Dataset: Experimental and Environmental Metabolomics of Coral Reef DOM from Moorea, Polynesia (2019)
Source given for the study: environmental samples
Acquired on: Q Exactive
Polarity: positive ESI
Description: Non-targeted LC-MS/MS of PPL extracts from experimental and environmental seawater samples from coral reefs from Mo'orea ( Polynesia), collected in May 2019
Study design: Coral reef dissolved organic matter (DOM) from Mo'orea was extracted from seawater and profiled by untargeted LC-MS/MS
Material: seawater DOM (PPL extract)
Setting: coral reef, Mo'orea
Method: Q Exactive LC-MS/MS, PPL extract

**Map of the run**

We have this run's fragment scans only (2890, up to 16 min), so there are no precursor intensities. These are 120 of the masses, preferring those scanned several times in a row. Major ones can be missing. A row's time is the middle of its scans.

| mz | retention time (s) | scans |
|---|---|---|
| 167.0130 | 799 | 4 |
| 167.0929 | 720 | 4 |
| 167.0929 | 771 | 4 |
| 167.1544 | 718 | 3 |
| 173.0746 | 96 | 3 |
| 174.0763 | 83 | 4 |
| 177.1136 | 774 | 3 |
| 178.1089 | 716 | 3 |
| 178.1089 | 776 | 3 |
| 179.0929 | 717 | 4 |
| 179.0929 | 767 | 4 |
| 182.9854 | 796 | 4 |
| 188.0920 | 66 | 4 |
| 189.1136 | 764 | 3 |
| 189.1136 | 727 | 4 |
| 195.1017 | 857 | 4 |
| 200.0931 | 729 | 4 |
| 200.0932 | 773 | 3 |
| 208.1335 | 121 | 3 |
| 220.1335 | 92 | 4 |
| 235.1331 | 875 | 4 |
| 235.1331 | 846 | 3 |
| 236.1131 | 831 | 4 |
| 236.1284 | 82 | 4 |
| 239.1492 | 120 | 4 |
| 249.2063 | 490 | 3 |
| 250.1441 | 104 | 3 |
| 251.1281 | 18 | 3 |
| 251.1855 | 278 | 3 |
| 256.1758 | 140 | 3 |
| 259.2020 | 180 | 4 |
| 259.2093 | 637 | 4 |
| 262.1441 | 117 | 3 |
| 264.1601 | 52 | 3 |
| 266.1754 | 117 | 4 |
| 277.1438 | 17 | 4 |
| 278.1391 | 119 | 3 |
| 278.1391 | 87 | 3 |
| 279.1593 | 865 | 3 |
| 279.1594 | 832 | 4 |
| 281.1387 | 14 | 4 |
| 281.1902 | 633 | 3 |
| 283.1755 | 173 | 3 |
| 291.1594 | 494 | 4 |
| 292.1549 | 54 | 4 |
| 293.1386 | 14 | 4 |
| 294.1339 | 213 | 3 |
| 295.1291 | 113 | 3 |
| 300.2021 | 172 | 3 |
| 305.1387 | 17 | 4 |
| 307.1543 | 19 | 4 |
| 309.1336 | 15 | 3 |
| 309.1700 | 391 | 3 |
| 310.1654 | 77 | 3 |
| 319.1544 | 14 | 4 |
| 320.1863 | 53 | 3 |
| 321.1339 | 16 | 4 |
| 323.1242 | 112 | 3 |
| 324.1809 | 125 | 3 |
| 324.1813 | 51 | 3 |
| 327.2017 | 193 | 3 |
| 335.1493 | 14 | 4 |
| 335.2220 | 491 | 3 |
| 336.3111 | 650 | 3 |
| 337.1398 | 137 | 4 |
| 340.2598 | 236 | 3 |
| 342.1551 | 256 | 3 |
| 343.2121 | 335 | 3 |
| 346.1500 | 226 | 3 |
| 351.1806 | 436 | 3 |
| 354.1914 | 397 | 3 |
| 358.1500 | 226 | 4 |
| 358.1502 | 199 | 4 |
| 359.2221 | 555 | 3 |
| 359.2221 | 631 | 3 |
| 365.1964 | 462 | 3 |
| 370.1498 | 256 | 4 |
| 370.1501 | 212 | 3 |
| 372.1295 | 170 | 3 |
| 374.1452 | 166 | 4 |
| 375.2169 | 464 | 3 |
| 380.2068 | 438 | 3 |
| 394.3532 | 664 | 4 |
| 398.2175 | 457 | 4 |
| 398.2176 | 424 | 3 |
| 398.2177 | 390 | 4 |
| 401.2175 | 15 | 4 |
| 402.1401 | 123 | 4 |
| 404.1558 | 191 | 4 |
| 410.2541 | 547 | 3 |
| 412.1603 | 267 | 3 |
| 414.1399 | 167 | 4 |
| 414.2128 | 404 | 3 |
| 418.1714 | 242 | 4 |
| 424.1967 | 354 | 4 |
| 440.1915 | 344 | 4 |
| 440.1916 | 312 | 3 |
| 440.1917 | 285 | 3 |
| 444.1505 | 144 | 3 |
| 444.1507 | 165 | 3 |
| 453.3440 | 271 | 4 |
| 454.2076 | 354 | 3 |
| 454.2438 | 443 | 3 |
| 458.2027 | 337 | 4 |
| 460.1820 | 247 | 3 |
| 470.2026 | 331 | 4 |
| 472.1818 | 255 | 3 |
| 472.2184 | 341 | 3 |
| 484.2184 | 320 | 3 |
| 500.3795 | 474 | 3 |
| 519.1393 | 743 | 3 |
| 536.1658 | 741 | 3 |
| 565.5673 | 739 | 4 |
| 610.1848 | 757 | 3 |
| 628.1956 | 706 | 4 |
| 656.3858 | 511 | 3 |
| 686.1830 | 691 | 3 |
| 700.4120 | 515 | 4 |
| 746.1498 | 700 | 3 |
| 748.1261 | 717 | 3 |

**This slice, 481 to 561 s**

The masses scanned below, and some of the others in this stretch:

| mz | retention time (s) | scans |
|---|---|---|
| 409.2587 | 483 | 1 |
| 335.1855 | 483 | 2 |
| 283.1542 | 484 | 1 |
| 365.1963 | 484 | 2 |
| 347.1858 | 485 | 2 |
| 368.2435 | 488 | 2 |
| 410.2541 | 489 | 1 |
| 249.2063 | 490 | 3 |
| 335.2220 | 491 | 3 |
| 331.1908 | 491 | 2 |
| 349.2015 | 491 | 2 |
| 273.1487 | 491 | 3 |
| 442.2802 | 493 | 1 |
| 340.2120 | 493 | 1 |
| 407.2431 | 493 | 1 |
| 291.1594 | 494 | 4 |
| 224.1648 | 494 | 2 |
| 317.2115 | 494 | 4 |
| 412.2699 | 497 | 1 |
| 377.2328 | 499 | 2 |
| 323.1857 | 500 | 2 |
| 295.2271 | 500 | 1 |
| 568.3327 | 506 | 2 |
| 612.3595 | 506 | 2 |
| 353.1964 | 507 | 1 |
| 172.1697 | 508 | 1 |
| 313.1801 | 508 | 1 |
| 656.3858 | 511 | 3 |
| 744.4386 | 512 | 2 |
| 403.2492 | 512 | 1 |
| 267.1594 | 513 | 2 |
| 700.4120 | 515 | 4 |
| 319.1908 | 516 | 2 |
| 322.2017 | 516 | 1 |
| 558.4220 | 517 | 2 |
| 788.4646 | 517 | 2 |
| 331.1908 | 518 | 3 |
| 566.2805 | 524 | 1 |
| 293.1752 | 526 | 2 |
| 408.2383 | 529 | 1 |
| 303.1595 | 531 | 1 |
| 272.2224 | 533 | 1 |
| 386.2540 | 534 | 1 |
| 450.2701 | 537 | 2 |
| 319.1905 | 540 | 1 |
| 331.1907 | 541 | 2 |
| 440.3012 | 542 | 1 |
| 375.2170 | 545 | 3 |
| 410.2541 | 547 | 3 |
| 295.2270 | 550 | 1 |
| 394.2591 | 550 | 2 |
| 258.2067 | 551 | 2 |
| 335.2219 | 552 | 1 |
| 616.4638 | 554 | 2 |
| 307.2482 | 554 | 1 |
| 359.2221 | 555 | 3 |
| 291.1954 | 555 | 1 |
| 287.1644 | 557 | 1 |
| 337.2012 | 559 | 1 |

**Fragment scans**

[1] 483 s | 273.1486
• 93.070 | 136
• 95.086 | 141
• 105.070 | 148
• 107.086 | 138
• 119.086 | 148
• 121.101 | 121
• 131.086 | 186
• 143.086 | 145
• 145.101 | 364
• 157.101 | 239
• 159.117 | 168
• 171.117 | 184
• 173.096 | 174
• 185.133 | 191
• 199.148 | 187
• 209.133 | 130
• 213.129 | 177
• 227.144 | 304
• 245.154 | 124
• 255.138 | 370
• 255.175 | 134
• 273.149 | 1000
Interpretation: Composition C17H21O3+; not identified further.
Assigned peaks: 93.070 C7H9+ (C10H12O3 lost); 95.086 C7H11+ (C10H10O3 lost); 105.070 C8H9+ (C9H12O3 lost); 107.086 C8H11+ (C9H10O3 lost); 119.086 C9H11+ (C8H10O3 lost); 121.101 C9H13+ (C8H8O3 lost); 131.086 C10H11+ (C7H10O3 lost); 143.086 C11H11+ (C6H10O3 lost); 157.101 C12H13+ (C5H8O3 lost); 159.117 C12H15+ (C5H6O3 lost); 171.117 C13H15+ (C4H6O3 lost); 173.096 C12H13O+ (C5H8O2 lost); 185.133 C14H17+ (C3H4O3 lost); 199.148 C15H19+ (C2H2O3 lost); 209.133 C16H17+ (CH2O2 + H2O lost); 227.144 C16H19O+ (CH2O2 lost); 245.154 C16H21O2+ (CO lost); 255.138 C17H19O2+ (H2O lost); 273.149 C17H21O3+ (precursor)

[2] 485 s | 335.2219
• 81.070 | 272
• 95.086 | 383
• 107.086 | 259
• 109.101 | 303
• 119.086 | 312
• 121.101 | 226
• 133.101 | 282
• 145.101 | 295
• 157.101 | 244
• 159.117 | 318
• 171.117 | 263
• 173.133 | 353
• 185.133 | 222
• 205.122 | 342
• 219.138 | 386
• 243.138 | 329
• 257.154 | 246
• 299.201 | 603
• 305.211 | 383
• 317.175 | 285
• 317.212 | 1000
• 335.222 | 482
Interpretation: Composition C20H31O4+; not identified further.
Assigned peaks: 81.070 C6H9+; 95.086 C7H11+; 107.086 C8H11+; 109.101 C8H13+; 119.086 C9H11+; 121.101 C9H13+; 133.101 C10H13+; 157.101 C12H13+ (C8H18O4 lost); 159.117 C12H15+ (C8H16O4 lost); 171.117 C13H15+ (C7H16O4 lost); 173.133 C13H17+ (C7H14O4 lost); 185.133 C14H17+ (C6H14O4 lost); 205.122 C13H17O2+ (C7H14O2 lost); 219.138 C14H19O2+ (C6H12O2 lost); 257.154 C17H21O2+; 299.201 C20H27O2+ (2 H2O lost); 305.211 C19H29O3+ (CH2O lost); 317.212 C20H29O3+ (H2O lost); 335.222 C20H31O4+ (precursor)

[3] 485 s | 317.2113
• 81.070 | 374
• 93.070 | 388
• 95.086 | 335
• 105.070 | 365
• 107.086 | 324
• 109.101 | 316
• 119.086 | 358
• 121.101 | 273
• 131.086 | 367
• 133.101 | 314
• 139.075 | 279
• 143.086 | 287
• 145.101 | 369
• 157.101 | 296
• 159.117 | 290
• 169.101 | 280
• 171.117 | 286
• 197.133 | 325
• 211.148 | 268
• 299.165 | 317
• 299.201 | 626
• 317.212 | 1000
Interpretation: Composition C20H29O3+; not identified further.
Assigned peaks: 81.070 C6H9+; 93.070 C7H9+; 95.086 C7H11+; 105.070 C8H9+; 107.086 C8H11+; 109.101 C8H13+; 119.086 C9H11+ (C11H18O3 lost); 121.101 C9H13+ (C11H16O3 lost); 131.086 C10H11+ (C10H18O3 lost); 133.101 C10H13+ (C10H16O3 lost); 139.075 C8H11O2+ (C12H18O lost); 143.086 C11H11+ (C9H18O3 lost); 157.101 C12H13+ (C8H16O3 lost); 159.117 C12H15+ (C8H14O3 lost); 169.101 C13H13+ (C7H16O3 lost); 171.117 C13H15+ (C7H14O3 lost); 197.133 C15H17+ (C5H12O3 lost); 211.148 C16H19+ (C4H10O3 lost); 299.201 C20H27O2+ (H2O lost); 317.212 C20H29O3+ (precursor)

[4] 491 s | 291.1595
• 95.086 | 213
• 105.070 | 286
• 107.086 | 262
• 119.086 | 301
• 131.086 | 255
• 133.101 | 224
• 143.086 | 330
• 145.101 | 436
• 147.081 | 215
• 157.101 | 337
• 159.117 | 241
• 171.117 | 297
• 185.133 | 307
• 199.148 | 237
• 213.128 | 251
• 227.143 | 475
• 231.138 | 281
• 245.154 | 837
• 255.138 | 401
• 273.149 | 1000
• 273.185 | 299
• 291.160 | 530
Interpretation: Level 3: related to the [M+H]+ ion of parthenolide, C=C1C(=O)OC2C1CCC(C)=CCCC1(C)OC21, with +C2H2O (+42.0106 Da). 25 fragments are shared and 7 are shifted. Likely C17H22O4, observed as [M+H]+. The scaffold is a hypothesis.
Assigned peaks: 95.086 C7H11+ (C10H12O4 lost); 105.070 C8H9+ (C9H14O4 lost); 107.086 C8H11+ (C9H12O4 lost); 119.086 C9H11+ (C8H12O4 lost); 131.086 C10H11+ (C7H12O4 lost); 133.101 C10H13+ (C7H10O4 lost); 143.086 C11H11+ (C6H12O4 lost); 147.081 C10H11O+ (C7H12O3 lost); 157.101 C12H13+ (C5H10O4 lost); 159.117 C12H15+ (C5H8O4 lost); 171.117 C13H15+ (C4H8O4 lost); 185.133 C14H17+ (C3H6O4 lost); 213.128 C15H17O+ (C2H6O3 lost); 227.143 C16H19O+ (CH2O2 + H2O lost); 231.138 C15H19O2+ (C2H4O2 lost); 245.154 C16H21O2+ (CH2O2 lost); 255.138 C17H19O2+ (2 H2O lost); 273.149 C17H21O3+ (H2O lost); 291.160 C17H23O4+ (precursor)

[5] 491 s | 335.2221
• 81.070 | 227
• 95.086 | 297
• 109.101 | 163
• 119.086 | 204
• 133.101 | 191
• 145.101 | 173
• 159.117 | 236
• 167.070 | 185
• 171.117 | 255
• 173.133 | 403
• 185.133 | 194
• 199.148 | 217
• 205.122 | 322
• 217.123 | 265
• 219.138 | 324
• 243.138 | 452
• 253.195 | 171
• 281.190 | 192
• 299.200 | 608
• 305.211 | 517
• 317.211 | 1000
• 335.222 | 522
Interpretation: Likely formula C20H30O4 ([M+H]+, ion C20H31O4+).
Assigned peaks: 81.070 C6H9+; 95.086 C7H11+; 109.101 C8H13+; 119.086 C9H11+; 133.101 C10H13+; 159.117 C12H15+ (C8H16O4 lost); 167.070 C9H11O3+ (C11H20O lost); 171.117 C13H15+ (C7H16O4 lost); 173.133 C13H17+ (C7H14O4 lost); 185.133 C14H17+ (C6H14O4 lost); 199.148 C15H19+ (C5H12O4 lost); 205.122 C13H17O2+ (C7H14O2 lost); 217.123 C14H17O2+ (C6H14O2 lost); 219.138 C14H19O2+ (C6H12O2 lost); 253.195 C19H25+; 281.190 C20H25O+ (3 H2O lost); 299.200 C20H27O2+ (2 H2O lost); 305.211 C19H29O3+ (CH2O lost); 317.211 C20H29O3+ (H2O lost); 335.222 C20H31O4+ (precursor)

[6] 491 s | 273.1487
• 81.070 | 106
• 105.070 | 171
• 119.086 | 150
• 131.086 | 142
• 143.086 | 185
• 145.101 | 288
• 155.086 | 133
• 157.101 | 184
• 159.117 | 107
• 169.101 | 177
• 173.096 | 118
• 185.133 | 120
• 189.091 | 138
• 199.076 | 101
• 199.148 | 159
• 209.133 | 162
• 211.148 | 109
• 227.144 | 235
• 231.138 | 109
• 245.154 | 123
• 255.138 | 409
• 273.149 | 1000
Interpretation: Elutes with scan 4, and together they fit one molecule, C17H22O4, as [M+H]+ there and [M+H-H2O]+ here. That would make the ion C17H21O3+.
Assigned peaks: 81.070 C6H9+ (C11H12O3 lost); 105.070 C8H9+ (C9H12O3 lost); 119.086 C9H11+ (C8H10O3 lost); 131.086 C10H11+ (C7H10O3 lost); 143.086 C11H11+ (C6H10O3 lost); 155.086 C12H11+ (C5H10O3 lost); 157.101 C12H13+ (C5H8O3 lost); 159.117 C12H15+ (C5H6O3 lost); 169.101 C13H13+ (C4H8O3 lost); 173.096 C12H13O+ (C5H8O2 lost); 185.133 C14H17+ (C3H4O3 lost); 189.091 C12H13O2+ (C5H8O lost); 199.076 C13H11O2+ (C4H10O lost); 199.148 C15H19+ (C2H2O3 lost); 209.133 C16H17+ (CH2O2 + H2O lost); 211.148 C16H19+ (CH2O3 lost); 227.144 C16H19O+ (CH2O2 lost); 231.138 C15H19O2+ (C2H2O lost); 245.154 C16H21O2+ (CO lost); 255.138 C17H19O2+ (H2O lost); 273.149 C17H21O3+ (precursor)

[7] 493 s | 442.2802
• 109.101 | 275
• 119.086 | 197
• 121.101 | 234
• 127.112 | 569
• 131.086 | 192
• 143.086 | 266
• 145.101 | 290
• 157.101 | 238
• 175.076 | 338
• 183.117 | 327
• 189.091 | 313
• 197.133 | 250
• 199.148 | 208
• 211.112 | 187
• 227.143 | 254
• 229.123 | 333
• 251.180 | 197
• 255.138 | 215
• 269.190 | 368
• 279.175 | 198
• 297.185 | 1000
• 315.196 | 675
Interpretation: Likely formula C23H36O7 ([M+NH4]+, ion C23H40NO7+).
Assigned peaks: 109.101 C8H13+; 119.086 C9H11+; 121.101 C9H13+; 127.112 C8H15O+; 131.086 C10H11+; 143.086 C11H11+; 157.101 C12H13+; 175.076 C11H11O2+; 183.117 C14H15+; 189.091 C12H13O2+; 197.133 C15H17+; 199.148 C15H19+; 211.112 C15H15O+; 227.143 C16H19O+; 229.123 C15H17O2+; 279.175 C20H23O+; 297.185 C20H25O2+; 315.196 C20H27O3+

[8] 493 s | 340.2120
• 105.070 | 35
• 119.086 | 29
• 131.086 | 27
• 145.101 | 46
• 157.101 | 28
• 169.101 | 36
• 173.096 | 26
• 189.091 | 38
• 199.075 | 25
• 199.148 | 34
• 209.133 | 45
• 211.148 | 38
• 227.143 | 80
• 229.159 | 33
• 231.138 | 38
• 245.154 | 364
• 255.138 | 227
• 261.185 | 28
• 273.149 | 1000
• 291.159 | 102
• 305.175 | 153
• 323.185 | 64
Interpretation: Composition C18H30NO5+; not identified further.
Assigned peaks: 209.133 C16H17+; 227.143 C16H19O+; 245.154 C16H21O2+; 255.138 C17H19O2+; 273.149 C17H21O3+; 291.159 C17H23O4+; 305.175 C18H25O4+ (H2O + NH3 lost); 323.185 C18H27O5+ (NH3 lost)

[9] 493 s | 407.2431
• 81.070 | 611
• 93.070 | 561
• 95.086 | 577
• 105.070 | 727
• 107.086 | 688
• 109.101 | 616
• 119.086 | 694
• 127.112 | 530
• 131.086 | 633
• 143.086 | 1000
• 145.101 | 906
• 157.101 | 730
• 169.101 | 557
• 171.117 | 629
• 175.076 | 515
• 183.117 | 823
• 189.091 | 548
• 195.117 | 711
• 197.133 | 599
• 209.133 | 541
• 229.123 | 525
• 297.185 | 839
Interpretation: Elutes with scan 7, and the two masses fit one molecule, C23H36O7, as [M+NH4]+ there and [M+H-H2O]+ here. The ion is then C23H35O6+.
Assigned peaks: 81.070 C6H9+; 93.070 C7H9+; 95.086 C7H11+; 105.070 C8H9+; 107.086 C8H11+; 109.101 C8H13+; 119.086 C9H11+; 127.112 C8H15O+; 131.086 C10H11+; 143.086 C11H11+; 157.101 C12H13+; 169.101 C13H13+; 171.117 C13H15+; 175.076 C11H11O2+; 183.117 C14H15+; 189.091 C12H13O2+; 195.117 C15H15+; 197.133 C15H17+; 209.133 C16H17+; 229.123 C15H17O2+ (C8H18O4 lost); 297.185 C20H25O2+

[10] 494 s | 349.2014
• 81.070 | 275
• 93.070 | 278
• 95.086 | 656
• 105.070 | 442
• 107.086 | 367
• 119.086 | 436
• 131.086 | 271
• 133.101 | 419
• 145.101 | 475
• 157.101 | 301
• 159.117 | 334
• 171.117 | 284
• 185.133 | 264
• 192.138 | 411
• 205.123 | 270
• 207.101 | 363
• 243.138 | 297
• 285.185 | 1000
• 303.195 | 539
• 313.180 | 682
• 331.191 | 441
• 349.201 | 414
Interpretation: Composition C20H29O5+; not identified further.
Assigned peaks: 81.070 C6H9+; 93.070 C7H9+; 95.086 C7H11+; 105.070 C8H9+; 107.086 C8H11+; 119.086 C9H11+; 131.086 C10H11+; 133.101 C10H13+; 157.101 C12H13+ (C8H16O5 lost); 159.117 C12H15+ (C8H14O5 lost); 171.117 C13H15+ (C7H14O5 lost); 185.133 C14H17+ (C6H12O5 lost); 205.123 C13H17O2+ (C7H12O3 lost); 207.101 C12H15O3+ (C8H14O2 lost); 243.138 C16H19O2+ (C4H10O3 lost); 285.185 C19H25O2+ (CH2O2 + H2O lost); 303.195 C19H27O3+ (CH2O2 lost); 313.180 C20H25O3+ (2 H2O lost); 331.191 C20H27O4+ (H2O lost); 349.201 C20H29O5+ (precursor)

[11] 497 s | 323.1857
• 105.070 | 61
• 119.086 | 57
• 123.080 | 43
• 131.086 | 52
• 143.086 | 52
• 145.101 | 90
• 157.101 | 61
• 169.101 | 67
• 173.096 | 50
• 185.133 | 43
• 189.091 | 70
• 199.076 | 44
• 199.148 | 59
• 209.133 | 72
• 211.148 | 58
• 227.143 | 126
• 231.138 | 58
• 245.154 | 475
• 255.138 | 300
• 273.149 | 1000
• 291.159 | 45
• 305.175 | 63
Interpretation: Likely formula C18H26O5 ([M+H]+, ion C18H27O5+).
Assigned peaks: 105.070 C8H9+; 119.086 C9H11+; 123.080 C8H11O+; 131.086 C10H11+ (C8H16O5 lost); 143.086 C11H11+ (C7H16O5 lost); 157.101 C12H13+ (C6H14O5 lost); 169.101 C13H13+; 173.096 C12H13O+ (C6H14O4 lost); 185.133 C14H17+ (C4H10O5 lost); 189.091 C12H13O2+ (C6H14O3 lost); 199.148 C15H19+ (C3H8O5 lost); 209.133 C16H17+; 211.148 C16H19+; 227.143 C16H19O+; 231.138 C15H19O2+ (C3H8O3 lost); 245.154 C16H21O2+ (C2H6O3 lost); 255.138 C17H19O2+; 273.149 C17H21O3+; 291.159 C17H23O4+ (CH4O lost); 305.175 C18H25O4+ (H2O lost)

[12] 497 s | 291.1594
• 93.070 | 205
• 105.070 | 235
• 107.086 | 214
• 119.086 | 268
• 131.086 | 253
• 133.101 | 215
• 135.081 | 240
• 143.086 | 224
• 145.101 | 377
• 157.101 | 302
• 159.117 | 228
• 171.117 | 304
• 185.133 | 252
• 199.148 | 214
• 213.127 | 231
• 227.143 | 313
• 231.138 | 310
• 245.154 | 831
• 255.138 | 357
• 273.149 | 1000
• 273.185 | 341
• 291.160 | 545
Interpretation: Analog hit: parthenolide | C=C1C(=O)OC2C1CCC(C)=CCCC1(C)OC21 | [M+H]+ | delta +42.0106 | +C2H2O. 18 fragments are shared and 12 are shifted. Likely C17H22O4, observed as [M+H]+. The link is tentative.
Assigned peaks: 93.070 C7H9+ (C10H14O4 lost); 105.070 C8H9+ (C9H14O4 lost); 107.086 C8H11+ (C9H12O4 lost); 119.086 C9H11+ (C8H12O4 lost); 131.086 C10H11+ (C7H12O4 lost); 133.101 C10H13+ (C7H10O4 lost); 135.081 C9H11O+ (C8H12O3 lost); 143.086 C11H11+ (C6H12O4 lost); 157.101 C12H13+ (C5H10O4 lost); 159.117 C12H15+ (C5H8O4 lost); 171.117 C13H15+ (C4H8O4 lost); 185.133 C14H17+ (C3H6O4 lost); 213.127 C15H17O+ (C2H6O3 lost); 227.143 C16H19O+ (CH2O2 + H2O lost); 231.138 C15H19O2+ (C2H4O2 lost); 245.154 C16H21O2+ (CH2O2 lost); 255.138 C17H19O2+ (2 H2O lost); 273.149 C17H21O3+ (H2O lost); 291.160 C17H23O4+ (precursor)

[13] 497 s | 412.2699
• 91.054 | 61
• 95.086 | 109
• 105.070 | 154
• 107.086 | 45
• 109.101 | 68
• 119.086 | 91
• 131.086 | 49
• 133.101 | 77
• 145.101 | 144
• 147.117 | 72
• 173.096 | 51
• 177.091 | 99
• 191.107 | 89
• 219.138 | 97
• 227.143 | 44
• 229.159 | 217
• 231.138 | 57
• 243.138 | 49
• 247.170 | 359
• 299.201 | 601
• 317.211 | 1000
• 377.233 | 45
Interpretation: Likely formula C22H34O6 ([M+NH4]+, ion C22H38NO6+). Class: Prenol lipids.
Assigned peaks: 91.054 C7H7+; 95.086 C7H11+; 105.070 C8H9+; 107.086 C8H11+; 109.101 C8H13+; 119.086 C9H11+; 131.086 C10H11+; 133.101 C10H13+; 147.117 C11H15+; 173.096 C12H13O+; 177.091 C11H13O2+; 191.107 C12H15O2+; 219.138 C14H19O2+ (C8H19NO4 lost); 247.170 C16H23O2+ (C6H15NO4 lost); 299.201 C20H27O2+; 317.211 C20H29O3+; 377.233 C22H33O5+ (H2O + NH3 lost)

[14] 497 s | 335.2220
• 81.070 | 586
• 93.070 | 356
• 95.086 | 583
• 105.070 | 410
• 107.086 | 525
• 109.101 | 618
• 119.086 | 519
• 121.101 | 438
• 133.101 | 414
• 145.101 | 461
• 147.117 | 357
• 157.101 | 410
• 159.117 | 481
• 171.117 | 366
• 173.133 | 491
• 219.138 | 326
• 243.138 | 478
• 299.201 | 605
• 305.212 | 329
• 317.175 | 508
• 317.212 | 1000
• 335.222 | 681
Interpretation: Composition C20H31O4+; not identified further.
Assigned peaks: 81.070 C6H9+; 93.070 C7H9+; 95.086 C7H11+; 105.070 C8H9+; 107.086 C8H11+; 109.101 C8H13+; 119.086 C9H11+; 121.101 C9H13+; 133.101 C10H13+; 147.117 C11H15+ (C9H16O4 lost); 157.101 C12H13+ (C8H18O4 lost); 159.117 C12H15+ (C8H16O4 lost); 171.117 C13H15+ (C7H16O4 lost); 173.133 C13H17+ (C7H14O4 lost); 219.138 C14H19O2+ (C6H12O2 lost); 299.201 C20H27O2+ (2 H2O lost); 305.212 C19H29O3+ (CH2O lost); 317.212 C20H29O3+ (H2O lost); 335.222 C20H31O4+ (precursor)

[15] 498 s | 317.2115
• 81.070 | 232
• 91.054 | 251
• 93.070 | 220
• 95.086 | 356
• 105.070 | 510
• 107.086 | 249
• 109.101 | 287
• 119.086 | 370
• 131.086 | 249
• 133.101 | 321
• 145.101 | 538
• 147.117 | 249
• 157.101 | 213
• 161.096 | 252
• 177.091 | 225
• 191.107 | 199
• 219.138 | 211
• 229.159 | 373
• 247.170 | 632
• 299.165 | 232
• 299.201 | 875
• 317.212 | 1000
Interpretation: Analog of parthenolide (C=C1C(=O)OC2C1CCC(C)=CCCC1(C)OC21); mass difference +68.0626, +C5H8. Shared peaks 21, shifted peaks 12. That gives C20H28O3 ([M+H]+). The formula is firmer than the structure.
Assigned peaks: 81.070 C6H9+; 91.054 C7H7+; 93.070 C7H9+; 95.086 C7H11+; 105.070 C8H9+; 107.086 C8H11+; 109.101 C8H13+; 119.086 C9H11+ (C11H18O3 lost); 131.086 C10H11+ (C10H18O3 lost); 133.101 C10H13+ (C10H16O3 lost); 147.117 C11H15+ (C9H14O3 lost); 157.101 C12H13+ (C8H16O3 lost); 161.096 C11H13O+ (C9H16O2 lost); 191.107 C12H15O2+ (C8H14O lost); 219.138 C14H19O2+ (C6H10O lost); 229.159 C16H21O+ (C4H8O2 lost); 299.201 C20H27O2+ (H2O lost); 317.212 C20H29O3+ (precursor)

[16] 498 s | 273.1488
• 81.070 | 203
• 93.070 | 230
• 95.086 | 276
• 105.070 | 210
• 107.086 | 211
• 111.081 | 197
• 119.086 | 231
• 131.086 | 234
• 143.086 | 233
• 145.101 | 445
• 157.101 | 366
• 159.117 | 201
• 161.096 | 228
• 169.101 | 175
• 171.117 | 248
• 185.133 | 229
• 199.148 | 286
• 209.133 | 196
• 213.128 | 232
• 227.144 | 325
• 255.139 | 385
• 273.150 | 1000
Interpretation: Elutes with scan 4, and the two masses fit one molecule, C17H22O4, as [M+H]+ there and [M+H-H2O]+ here. The ion is then C17H21O3+.
Assigned peaks: 81.070 C6H9+ (C11H12O3 lost); 93.070 C7H9+ (C10H12O3 lost); 95.086 C7H11+ (C10H10O3 lost); 105.070 C8H9+ (C9H12O3 lost); 107.086 C8H11+ (C9H10O3 lost); 119.086 C9H11+ (C8H10O3 lost); 131.086 C10H11+ (C7H10O3 lost); 143.086 C11H11+ (C6H10O3 lost); 157.101 C12H13+ (C5H8O3 lost); 159.117 C12H15+ (C5H6O3 lost); 161.096 C11H13O+ (C6H8O2 lost); 169.101 C13H13+ (C4H8O3 lost); 171.117 C13H15+ (C4H6O3 lost); 185.133 C14H17+ (C3H4O3 lost); 199.148 C15H19+ (C2H2O3 lost); 209.133 C16H17+ (CH2O2 + H2O lost); 213.128 C15H17O+ (C2H4O2 lost); 227.144 C16H19O+ (CH2O2 lost); 255.139 C17H19O2+ (H2O lost); 273.150 C17H21O3+ (precursor)

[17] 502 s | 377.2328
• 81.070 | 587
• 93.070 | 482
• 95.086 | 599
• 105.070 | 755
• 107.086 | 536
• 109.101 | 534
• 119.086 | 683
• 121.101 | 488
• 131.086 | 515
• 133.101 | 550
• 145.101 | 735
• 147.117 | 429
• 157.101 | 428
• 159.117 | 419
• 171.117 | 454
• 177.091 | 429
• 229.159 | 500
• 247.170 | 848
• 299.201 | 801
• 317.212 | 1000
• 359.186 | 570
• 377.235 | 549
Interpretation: Appears at about the same time as scan 13, and together they fit one molecule, C22H34O6, as [M+NH4]+ there and [M+H-H2O]+ here. The ion is then C22H33O5+.
Assigned peaks: 81.070 C6H9+; 93.070 C7H9+; 95.086 C7H11+; 105.070 C8H9+; 107.086 C8H11+; 109.101 C8H13+; 119.086 C9H11+; 121.101 C9H13+; 131.086 C10H11+; 133.101 C10H13+; 147.117 C11H15+; 157.101 C12H13+; 159.117 C12H15+; 171.117 C13H15+; 177.091 C11H13O2+; 229.159 C16H21O+ (C6H12O4 lost); 247.170 C16H23O2+ (C6H10O3 lost); 299.201 C20H27O2+ (C2H6O3 lost); 317.212 C20H29O3+ (C2H4O2 lost); 377.235 C22H33O5+ (precursor)

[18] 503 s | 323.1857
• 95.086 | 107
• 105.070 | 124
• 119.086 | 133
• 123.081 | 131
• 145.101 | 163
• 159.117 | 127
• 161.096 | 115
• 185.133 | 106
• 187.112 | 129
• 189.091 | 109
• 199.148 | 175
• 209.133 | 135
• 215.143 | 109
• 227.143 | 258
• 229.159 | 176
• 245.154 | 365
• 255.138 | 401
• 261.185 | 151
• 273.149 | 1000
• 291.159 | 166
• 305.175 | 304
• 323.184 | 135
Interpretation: Likely formula C18H26O5 ([M+H]+, ion C18H27O5+).
Assigned peaks: 95.086 C7H11+; 105.070 C8H9+; 119.086 C9H11+; 123.081 C8H11O+; 159.117 C12H15+ (C6H12O5 lost); 161.096 C11H13O+ (C7H14O4 lost); 185.133 C14H17+ (C4H10O5 lost); 187.112 C13H15O+ (C5H12O4 lost); 189.091 C12H13O2+ (C6H14O3 lost); 199.148 C15H19+ (C3H8O5 lost); 209.133 C16H17+; 215.143 C15H19O+ (C3H8O4 lost); 227.143 C16H19O+; 229.159 C16H21O+ (C2H6O4 lost); 245.154 C16H21O2+ (C2H6O3 lost); 255.138 C17H19O2+; 261.185 C17H25O2+ (CH2O3 lost); 273.149 C17H21O3+; 291.159 C17H23O4+ (CH4O lost); 305.175 C18H25O4+ (H2O lost); 323.184 C18H27O5+ (precursor)

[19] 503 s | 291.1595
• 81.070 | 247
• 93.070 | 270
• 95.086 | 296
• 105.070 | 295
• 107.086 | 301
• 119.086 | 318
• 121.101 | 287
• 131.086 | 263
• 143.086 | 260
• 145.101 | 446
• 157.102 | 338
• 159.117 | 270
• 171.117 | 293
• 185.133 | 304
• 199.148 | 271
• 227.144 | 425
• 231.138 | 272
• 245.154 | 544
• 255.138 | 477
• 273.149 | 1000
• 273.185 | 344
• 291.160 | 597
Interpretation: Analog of parthenolide (C=C1C(=O)OC2C1CCC(C)=CCCC1(C)OC21); mass difference +42.0106, +C2H2O. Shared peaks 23, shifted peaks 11. Ion C17H23O4+, neutral C17H22O4. Likely change: an acetyl group added. Treat the relationship as a lead only.
Assigned peaks: 81.070 C6H9+; 93.070 C7H9+ (C10H14O4 lost); 95.086 C7H11+ (C10H12O4 lost); 105.070 C8H9+ (C9H14O4 lost); 107.086 C8H11+ (C9H12O4 lost); 119.086 C9H11+ (C8H12O4 lost); 121.101 C9H13+ (C8H10O4 lost); 131.086 C10H11+ (C7H12O4 lost); 143.086 C11H11+ (C6H12O4 lost); 157.102 C12H13+ (C5H10O4 lost); 159.117 C12H15+ (C5H8O4 lost); 171.117 C13H15+ (C4H8O4 lost); 185.133 C14H17+ (C3H6O4 lost); 227.144 C16H19O+ (CH2O2 + H2O lost); 231.138 C15H19O2+ (C2H4O2 lost); 245.154 C16H21O2+ (CH2O2 lost); 255.138 C17H19O2+ (2 H2O lost); 273.149 C17H21O3+ (H2O lost); 291.160 C17H23O4+ (precursor)

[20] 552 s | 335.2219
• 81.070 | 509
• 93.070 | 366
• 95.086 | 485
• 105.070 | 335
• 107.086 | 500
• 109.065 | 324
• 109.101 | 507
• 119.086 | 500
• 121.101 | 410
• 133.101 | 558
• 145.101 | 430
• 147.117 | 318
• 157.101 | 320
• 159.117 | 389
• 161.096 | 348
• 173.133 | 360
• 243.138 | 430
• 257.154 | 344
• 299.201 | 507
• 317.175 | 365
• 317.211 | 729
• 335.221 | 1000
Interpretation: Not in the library, but it fragments like Verrucarol (CC1=CC2OC3CC(O)C(C)(C2(CO)CC1)C31CO1) offset by +68.0626 = +C5H8. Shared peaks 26, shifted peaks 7. Likely C20H30O4, observed as [M+H]+. The formula is firmer than the structure.
Assigned peaks: 81.070 C6H9+; 93.070 C7H9+; 95.086 C7H11+; 105.070 C8H9+; 107.086 C8H11+; 109.065 C7H9O+; 109.101 C8H13+; 119.086 C9H11+; 121.101 C9H13+; 133.101 C10H13+; 147.117 C11H15+ (C9H16O4 lost); 157.101 C12H13+ (C8H18O4 lost); 159.117 C12H15+ (C8H16O4 lost); 161.096 C11H13O+ (C9H18O3 lost); 173.133 C13H17+ (C7H14O4 lost); 299.201 C20H27O2+ (2 H2O lost); 317.211 C20H29O3+ (H2O lost); 335.221 C20H31O4+ (precursor)

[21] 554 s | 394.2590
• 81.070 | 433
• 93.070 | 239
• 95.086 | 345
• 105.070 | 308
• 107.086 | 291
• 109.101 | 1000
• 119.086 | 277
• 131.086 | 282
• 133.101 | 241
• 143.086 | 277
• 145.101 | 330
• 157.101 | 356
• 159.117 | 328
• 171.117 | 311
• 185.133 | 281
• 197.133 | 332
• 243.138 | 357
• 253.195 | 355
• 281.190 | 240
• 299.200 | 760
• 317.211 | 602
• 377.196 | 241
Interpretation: Likely formula C22H32O5 ([M+NH4]+, ion C22H36NO5+).
Assigned peaks: 81.070 C6H9+; 93.070 C7H9+; 95.086 C7H11+; 105.070 C8H9+; 107.086 C8H11+; 109.101 C8H13+; 119.086 C9H11+; 131.086 C10H11+; 133.101 C10H13+; 143.086 C11H11+; 157.101 C12H13+; 159.117 C12H15+; 171.117 C13H15+; 185.133 C14H17+; 197.133 C15H17+; 253.195 C19H25+; 281.190 C20H25O+; 299.200 C20H27O2+; 317.211 C20H29O3+ (C2H7NO2 lost)

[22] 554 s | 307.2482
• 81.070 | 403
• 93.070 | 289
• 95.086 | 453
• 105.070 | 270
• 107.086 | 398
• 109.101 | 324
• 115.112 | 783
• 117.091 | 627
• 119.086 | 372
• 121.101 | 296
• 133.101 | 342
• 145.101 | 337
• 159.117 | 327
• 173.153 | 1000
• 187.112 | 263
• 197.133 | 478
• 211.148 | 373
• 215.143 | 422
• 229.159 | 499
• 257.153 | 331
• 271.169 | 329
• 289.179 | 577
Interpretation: Likely formula C16H34O5 ([M+H]+, ion C16H35O5+). Class: Organooxygen compounds.
Structure candidates for C16H34O5 [M+H]+, most likely first: CCCCOCC(C)OCC(C)OCC(C)OCC(C)O, p=9%; 2-[2-[2-(2-butoxypropoxy)propoxy]propoxy]propan-1-ol, CCCCOC(C)COC(C)COC(C)COC(C)CO, p=3%; none of these, p=88%
Assigned peaks: 81.070 C6H9+; 93.070 C7H9+; 95.086 C7H11+; 105.070 C8H9+; 107.086 C8H11+; 109.101 C8H13+; 115.112 C7H15O+ (C9H20O4 lost); 117.091 C6H13O2+ (C10H22O3 lost); 119.086 C9H11+; 121.101 C9H13+; 133.101 C10H13+; 159.117 C12H15+; 173.153 C10H21O2+ (C6H14O3 lost)

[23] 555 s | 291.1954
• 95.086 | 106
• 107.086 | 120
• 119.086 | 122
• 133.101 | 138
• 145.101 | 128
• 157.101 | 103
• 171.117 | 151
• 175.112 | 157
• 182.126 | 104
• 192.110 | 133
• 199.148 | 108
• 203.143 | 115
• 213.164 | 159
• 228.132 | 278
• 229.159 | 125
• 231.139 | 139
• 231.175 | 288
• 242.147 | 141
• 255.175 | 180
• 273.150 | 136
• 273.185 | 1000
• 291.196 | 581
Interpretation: Likely formula C18H26O3 ([M+H]+, ion C18H27O3+).
Assigned peaks: 95.086 C7H11+ (C11H16O3 lost); 107.086 C8H11+ (C10H16O3 lost); 119.086 C9H11+ (C9H16O3 lost); 133.101 C10H13+ (C8H14O3 lost); 157.101 C12H13+ (C6H14O3 lost); 171.117 C13H15+ (C5H12O3 lost); 175.112 C12H15O+ (C6H12O2 lost); 199.148 C15H19+ (C3H8O3 lost); 203.143 C14H19O+ (C4H8O2 lost); 213.164 C16H21+ (C2H6O3 lost); 229.159 C16H21O+ (C2H6O2 lost); 231.139 C15H19O2+ (C3H8O lost); 231.175 C16H23O+ (C2H4O2 lost); 255.175 C18H23O+ (2 H2O lost); 273.185 C18H25O2+ (H2O lost); 291.196 C18H27O3+ (precursor)

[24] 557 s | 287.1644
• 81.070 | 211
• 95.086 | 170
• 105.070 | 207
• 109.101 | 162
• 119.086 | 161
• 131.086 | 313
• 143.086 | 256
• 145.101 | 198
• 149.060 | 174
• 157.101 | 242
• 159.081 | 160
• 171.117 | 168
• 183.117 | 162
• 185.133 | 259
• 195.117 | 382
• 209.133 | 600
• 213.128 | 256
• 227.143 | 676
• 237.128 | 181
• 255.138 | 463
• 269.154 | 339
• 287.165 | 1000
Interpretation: Composition C18H23O3+; not identified further.
Assigned peaks: 81.070 C6H9+; 95.086 C7H11+ (C11H12O3 lost); 105.070 C8H9+ (C10H14O3 lost); 109.101 C8H13+ (C10H10O3 lost); 119.086 C9H11+ (C9H12O3 lost); 131.086 C10H11+ (C8H12O3 lost); 143.086 C11H11+ (C7H12O3 lost); 149.060 C9H9O2+ (C9H14O lost); 157.101 C12H13+ (C6H10O3 lost); 159.081 C11H11O+ (C7H12O2 lost); 171.117 C13H15+ (C5H8O3 lost); 183.117 C14H15+ (C4H8O3 lost); 185.133 C14H17+ (C4H6O3 lost); 195.117 C15H15+ (C3H8O3 lost); 209.133 C16H17+ (C2H6O3 lost); 213.128 C15H17O+ (C3H6O2 lost); 227.143 C16H19O+ (C2H4O2 lost); 237.128 C17H17O+; 255.138 C17H19O2+ (CH4O lost); 269.154 C18H21O2+ (H2O lost); 287.165 C18H23O3+ (precursor)

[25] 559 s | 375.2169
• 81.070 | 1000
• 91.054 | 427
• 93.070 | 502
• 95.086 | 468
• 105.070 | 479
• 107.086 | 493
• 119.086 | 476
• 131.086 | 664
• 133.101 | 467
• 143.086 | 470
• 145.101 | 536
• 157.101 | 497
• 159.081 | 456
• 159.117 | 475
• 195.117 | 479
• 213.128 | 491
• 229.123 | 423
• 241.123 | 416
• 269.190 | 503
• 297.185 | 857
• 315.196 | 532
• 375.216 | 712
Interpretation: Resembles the [M+H]+ spectrum of Confertiflorin (C=C1C(=O)OC2C1C(OC(C)=O)CC(C)C1CCC(=O)C12C, m/z 307.1540); the precursor differs by +C5H8. (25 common, 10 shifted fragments) Likely C22H30O5, observed as [M+H]+. The link is tentative.
Assigned peaks: 81.070 C6H9+; 91.054 C7H7+; 93.070 C7H9+; 95.086 C7H11+; 105.070 C8H9+; 107.086 C8H11+; 119.086 C9H11+; 131.086 C10H11+; 133.101 C10H13+; 143.086 C11H11+; 157.101 C12H13+; 159.081 C11H11O+; 159.117 C12H15+; 213.128 C15H17O+ (C7H14O4 lost); 229.123 C15H17O2+ (C7H14O3 lost); 241.123 C16H17O2+ (C6H14O3 lost); 269.190 C19H25O+ (C3H6O4 lost); 297.185 C20H25O2+ (C2H6O3 lost); 315.196 C20H27O3+ (C2H4O2 lost); 375.216 C22H31O5+ (precursor)

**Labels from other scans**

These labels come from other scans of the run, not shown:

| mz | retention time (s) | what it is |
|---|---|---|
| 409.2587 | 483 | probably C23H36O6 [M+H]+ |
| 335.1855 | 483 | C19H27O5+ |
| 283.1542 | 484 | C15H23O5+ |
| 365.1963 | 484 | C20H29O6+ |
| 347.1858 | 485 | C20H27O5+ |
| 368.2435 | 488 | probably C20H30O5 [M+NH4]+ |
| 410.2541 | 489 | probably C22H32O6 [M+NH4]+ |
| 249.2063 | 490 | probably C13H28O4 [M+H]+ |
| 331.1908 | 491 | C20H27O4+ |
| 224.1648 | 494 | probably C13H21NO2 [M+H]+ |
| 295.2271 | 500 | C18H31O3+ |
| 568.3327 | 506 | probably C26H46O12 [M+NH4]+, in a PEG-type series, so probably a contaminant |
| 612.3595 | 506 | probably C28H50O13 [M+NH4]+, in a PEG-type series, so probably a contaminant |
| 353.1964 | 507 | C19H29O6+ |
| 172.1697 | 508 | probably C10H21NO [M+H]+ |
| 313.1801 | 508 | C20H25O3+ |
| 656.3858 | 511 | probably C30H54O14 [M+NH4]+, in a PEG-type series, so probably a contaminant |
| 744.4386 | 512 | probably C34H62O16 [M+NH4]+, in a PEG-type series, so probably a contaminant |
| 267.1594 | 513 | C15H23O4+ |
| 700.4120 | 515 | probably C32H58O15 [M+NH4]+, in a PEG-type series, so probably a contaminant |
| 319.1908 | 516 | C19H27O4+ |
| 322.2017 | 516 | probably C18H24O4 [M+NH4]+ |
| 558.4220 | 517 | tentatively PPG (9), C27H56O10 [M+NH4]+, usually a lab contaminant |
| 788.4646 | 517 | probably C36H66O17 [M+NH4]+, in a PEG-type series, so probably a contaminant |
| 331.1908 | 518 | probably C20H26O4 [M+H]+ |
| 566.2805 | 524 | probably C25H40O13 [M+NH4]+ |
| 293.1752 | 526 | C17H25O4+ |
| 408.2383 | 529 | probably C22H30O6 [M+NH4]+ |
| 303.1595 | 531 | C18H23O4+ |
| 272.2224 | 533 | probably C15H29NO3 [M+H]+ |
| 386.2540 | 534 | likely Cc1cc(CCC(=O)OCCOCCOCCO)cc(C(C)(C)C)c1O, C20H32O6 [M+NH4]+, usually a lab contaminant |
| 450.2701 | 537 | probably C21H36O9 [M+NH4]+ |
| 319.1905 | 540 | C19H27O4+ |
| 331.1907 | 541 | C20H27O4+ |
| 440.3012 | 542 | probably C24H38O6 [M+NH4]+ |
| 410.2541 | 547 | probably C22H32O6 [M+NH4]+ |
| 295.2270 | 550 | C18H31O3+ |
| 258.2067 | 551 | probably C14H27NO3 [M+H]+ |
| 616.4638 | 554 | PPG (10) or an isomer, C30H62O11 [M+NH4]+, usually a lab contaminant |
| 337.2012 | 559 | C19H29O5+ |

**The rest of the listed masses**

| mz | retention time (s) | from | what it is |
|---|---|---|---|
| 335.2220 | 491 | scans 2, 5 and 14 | probably C20H30O4 [M+H]+ |
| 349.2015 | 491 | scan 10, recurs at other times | C20H29O5+ (perhaps background, or a peak's tail) |
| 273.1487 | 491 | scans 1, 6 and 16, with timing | probably [M+H-H2O]+ of the molecule that gives 291.1594 (C17H22O4) |
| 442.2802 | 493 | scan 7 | probably C23H36O7 [M+NH4]+ |
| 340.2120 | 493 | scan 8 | C18H30NO5+ |
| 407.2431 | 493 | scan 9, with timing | probably [M+H-H2O]+ of the molecule that gives 442.2802 (C23H36O7) |
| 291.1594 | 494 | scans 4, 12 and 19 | probably C17H22O4 [M+H]+ |
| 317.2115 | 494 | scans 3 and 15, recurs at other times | probably C20H28O3 [M+H]+ (perhaps background, or a peak's tail) |
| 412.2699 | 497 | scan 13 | probably C22H34O6 [M+NH4]+ |
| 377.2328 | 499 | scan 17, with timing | probably [M+H-H2O]+ of the molecule that gives 412.2699 (C22H34O6) |
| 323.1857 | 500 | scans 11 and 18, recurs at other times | probably C18H26O5 [M+H]+ (perhaps background, or a peak's tail) |
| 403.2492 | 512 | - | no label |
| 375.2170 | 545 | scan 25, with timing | probably [M+H-H2O]+ of the molecule that gives 410.2541 (C22H32O6) |
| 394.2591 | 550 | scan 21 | probably C22H32O5 [M+NH4]+ |
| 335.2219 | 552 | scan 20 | probably C20H30O4 [M+H]+ |
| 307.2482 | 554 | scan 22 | probably C16H34O5 [M+H]+ |
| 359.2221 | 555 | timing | probably [M+H-H2O]+ of the molecule that gives 394.2591 (C22H32O5) |
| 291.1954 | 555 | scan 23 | probably C18H26O3 [M+H]+ |
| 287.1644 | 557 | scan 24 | C18H23O3+ |

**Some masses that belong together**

- At 493 s, 2 masses probably come from one molecule, C23H36O7: 442.2802 [M+NH4]+ and 407.2431 [M+H-H2O]+.
- At 494 s, 2 masses probably come from one molecule, C17H22O4: 291.1594 [M+H]+ and 273.1487 [M+H-H2O]+.
- At 497 s, 2 masses probably come from one molecule, C22H34O6: 412.2699 [M+NH4]+ and 377.2328 [M+H-H2O]+.
- At 547 s, 2 masses probably come from one molecule, C22H32O6: 410.2541 [M+NH4]+ and 375.2170 [M+H-H2O]+.
- At 550 s, 2 masses probably come from one molecule, C22H32O5: 394.2591 [M+NH4]+ and 359.2221 [M+H-H2O]+.